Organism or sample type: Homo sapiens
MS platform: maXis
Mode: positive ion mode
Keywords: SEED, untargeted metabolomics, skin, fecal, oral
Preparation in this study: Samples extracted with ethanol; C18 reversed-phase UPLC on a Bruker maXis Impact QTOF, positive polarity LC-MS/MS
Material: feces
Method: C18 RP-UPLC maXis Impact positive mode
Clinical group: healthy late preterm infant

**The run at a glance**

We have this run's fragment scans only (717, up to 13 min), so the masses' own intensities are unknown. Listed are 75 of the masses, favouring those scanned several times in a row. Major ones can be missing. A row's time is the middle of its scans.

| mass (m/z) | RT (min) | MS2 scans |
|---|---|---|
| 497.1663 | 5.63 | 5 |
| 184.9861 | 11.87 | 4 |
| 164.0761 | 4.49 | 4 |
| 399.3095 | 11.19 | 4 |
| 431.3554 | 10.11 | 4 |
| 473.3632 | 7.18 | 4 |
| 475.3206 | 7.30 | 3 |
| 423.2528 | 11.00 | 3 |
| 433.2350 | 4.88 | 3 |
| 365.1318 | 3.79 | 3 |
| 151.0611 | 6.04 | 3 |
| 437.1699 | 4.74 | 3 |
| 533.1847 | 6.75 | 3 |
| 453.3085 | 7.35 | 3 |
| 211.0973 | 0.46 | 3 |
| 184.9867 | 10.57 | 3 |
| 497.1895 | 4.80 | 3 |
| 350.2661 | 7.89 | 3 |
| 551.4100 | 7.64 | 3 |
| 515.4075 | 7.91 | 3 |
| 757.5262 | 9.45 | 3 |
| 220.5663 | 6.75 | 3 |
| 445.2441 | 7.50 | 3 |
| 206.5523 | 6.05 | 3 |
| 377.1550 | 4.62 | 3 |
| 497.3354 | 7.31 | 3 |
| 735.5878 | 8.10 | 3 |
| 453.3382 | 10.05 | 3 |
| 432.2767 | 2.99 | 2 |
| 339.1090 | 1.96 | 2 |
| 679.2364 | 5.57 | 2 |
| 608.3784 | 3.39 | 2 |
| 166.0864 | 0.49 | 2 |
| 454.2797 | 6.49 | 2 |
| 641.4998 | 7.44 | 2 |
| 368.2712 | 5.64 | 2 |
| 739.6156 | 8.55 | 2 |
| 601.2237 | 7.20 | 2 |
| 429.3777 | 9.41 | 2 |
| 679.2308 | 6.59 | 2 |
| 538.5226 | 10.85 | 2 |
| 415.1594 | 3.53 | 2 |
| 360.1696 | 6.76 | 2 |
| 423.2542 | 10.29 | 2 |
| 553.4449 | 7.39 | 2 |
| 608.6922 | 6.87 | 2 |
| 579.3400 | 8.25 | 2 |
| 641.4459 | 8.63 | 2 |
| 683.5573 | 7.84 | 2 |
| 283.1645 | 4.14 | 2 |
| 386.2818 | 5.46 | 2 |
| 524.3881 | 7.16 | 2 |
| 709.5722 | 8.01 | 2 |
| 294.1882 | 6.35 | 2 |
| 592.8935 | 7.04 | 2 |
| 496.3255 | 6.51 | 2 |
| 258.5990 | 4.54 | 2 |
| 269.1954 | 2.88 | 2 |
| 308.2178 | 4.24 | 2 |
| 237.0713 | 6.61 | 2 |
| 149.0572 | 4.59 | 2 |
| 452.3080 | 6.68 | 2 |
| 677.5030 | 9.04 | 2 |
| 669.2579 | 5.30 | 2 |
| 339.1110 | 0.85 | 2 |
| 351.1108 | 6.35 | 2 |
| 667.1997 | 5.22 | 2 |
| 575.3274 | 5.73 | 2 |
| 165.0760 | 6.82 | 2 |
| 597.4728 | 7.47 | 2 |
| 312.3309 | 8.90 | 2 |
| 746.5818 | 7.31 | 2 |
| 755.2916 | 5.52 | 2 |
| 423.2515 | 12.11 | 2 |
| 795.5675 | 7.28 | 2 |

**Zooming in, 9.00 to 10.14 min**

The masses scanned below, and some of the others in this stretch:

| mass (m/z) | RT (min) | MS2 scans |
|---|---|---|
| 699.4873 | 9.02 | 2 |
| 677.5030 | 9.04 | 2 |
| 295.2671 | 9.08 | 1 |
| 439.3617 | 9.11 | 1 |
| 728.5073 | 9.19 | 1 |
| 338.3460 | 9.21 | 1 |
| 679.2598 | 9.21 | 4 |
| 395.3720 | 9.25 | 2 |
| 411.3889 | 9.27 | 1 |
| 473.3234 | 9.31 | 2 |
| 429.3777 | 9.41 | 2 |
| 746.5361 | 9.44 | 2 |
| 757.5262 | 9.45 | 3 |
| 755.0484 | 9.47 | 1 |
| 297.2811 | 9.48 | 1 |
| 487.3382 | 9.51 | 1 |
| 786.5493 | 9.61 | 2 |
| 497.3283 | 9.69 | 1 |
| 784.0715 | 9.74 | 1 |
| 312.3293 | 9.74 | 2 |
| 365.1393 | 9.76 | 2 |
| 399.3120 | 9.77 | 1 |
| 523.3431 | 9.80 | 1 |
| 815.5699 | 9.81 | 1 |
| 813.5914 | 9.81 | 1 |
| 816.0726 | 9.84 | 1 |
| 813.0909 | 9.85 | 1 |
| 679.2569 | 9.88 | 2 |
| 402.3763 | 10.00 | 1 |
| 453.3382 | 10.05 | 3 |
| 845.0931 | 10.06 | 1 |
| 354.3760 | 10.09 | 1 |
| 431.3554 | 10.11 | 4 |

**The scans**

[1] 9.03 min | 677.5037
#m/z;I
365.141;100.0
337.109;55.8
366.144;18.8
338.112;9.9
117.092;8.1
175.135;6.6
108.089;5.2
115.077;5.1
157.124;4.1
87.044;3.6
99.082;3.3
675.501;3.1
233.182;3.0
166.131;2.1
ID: Tentative composition C37H70N2NaO7+. A better scan would help confirm this.

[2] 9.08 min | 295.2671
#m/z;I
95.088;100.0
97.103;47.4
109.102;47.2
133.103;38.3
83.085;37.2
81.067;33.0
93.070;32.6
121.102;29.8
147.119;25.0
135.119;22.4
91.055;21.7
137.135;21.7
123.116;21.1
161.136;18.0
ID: Ion formula C19H35O2+; adduct and structure open. A better scan would help confirm this. Much of the strong signal is not assigned to this ion.

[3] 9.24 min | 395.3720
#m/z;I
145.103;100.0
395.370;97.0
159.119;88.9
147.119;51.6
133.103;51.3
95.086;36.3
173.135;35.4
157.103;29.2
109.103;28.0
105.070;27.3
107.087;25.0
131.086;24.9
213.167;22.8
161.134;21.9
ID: Tentative composition C29H47+. A better scan would help confirm this.

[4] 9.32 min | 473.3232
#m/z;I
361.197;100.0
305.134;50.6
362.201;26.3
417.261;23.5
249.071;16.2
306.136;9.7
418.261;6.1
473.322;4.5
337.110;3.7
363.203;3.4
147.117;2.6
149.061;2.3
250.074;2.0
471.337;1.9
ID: Ion C29H46O3P+, likely [M+H]+ of C29H45O3P; structure open. Much of the strong signal is not assigned to this ion.

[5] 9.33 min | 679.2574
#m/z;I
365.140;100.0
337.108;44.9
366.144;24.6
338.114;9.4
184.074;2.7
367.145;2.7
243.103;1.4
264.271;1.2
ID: Formula candidates: C33H43O15+ 0.23; C40H39O10+ 0.08.

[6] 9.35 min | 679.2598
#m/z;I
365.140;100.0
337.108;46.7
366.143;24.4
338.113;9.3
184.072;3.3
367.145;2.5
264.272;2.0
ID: Formula candidates: C33H43O15+ 0.30.

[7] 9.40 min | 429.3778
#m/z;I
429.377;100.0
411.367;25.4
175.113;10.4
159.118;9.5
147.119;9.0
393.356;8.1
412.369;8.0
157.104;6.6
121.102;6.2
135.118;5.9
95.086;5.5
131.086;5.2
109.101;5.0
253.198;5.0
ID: Ion formula C29H49O2+; adduct and structure open. A better scan would help confirm this.

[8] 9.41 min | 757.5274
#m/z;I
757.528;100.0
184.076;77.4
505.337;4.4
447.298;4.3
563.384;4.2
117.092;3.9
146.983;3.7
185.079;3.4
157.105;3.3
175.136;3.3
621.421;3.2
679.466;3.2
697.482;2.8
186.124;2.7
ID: Tentative composition C42H75N2NaO6P+. Another ion of the same compound would help confirm this. Confidence 0.83.

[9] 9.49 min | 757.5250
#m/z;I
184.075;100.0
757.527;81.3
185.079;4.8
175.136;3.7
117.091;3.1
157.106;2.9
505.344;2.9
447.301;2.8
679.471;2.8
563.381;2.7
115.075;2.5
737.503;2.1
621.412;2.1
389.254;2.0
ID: Tentative composition C42H75N2NaO6P+. Another ion of the same compound would help confirm this. Confidence 0.86.

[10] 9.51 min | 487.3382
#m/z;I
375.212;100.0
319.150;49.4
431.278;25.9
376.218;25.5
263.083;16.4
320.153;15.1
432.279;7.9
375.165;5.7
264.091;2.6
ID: Tentative composition C30H48O3P+. A better scan would help confirm this.

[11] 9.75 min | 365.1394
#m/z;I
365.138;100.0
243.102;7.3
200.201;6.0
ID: Tentative composition C20H22NaO5+. A better scan would help confirm this. Confidence 0.81.

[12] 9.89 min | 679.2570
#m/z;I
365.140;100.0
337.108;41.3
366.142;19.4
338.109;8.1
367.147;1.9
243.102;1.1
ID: Formula candidates: C33H43O15+ 0.25.

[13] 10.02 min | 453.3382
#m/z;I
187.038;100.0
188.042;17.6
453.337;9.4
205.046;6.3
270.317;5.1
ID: Tentative composition C28H46NaO3+. Another ion of the same compound would help confirm this.

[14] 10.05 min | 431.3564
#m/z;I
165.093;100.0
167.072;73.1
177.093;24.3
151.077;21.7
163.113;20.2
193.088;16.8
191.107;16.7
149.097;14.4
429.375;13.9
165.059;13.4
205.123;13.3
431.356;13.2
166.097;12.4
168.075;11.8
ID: Tentative composition C28H47O3+. A better scan would help confirm this. Much of the strong signal is not assigned to this ion.

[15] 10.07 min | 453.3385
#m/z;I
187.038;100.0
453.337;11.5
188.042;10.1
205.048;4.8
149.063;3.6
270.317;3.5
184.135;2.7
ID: Tentative composition C28H46NaO3+. Another ion of the same compound would help confirm this.

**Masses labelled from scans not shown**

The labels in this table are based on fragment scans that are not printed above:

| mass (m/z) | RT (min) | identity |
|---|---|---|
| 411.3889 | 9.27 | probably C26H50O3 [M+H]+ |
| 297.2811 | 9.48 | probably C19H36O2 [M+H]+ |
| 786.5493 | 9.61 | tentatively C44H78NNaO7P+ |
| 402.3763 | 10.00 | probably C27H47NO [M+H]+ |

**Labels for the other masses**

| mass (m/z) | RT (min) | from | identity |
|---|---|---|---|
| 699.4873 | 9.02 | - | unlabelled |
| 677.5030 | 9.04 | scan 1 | tentatively C37H70N2NaO7+ |
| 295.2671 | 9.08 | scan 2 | probably C19H35O2+ (the spectrum may be mixed) |
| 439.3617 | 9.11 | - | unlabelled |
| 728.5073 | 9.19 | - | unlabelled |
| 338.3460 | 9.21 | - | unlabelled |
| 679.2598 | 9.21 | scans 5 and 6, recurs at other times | unlabelled (perhaps background, or a peak's tail) |
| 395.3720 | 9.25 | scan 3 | tentatively C29H47+ |
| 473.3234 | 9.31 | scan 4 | probably C29H45O3P [M+H]+ (the spectrum may be mixed) |
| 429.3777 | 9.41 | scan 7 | probably C29H49O2+ |
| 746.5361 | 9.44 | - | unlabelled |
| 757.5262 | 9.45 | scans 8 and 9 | tentatively C42H75N2NaO6P+ |
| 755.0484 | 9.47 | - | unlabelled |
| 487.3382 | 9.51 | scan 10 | tentatively C30H48O3P+ |
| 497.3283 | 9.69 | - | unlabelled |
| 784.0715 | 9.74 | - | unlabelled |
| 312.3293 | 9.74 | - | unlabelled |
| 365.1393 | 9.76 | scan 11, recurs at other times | tentatively C20H22NaO5+ (perhaps background, or a peak's tail) |
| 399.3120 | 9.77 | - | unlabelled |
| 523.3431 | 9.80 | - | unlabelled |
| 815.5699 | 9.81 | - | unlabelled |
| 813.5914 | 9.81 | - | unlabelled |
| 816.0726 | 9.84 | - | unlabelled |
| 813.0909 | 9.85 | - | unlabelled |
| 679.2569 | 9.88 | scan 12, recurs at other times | unlabelled (perhaps background, or a peak's tail) |
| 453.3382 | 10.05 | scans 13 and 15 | tentatively C28H46NaO3+ |
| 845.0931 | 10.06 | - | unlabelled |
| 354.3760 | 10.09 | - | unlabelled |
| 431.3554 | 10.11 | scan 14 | tentatively C28H47O3+ (the spectrum may be mixed) |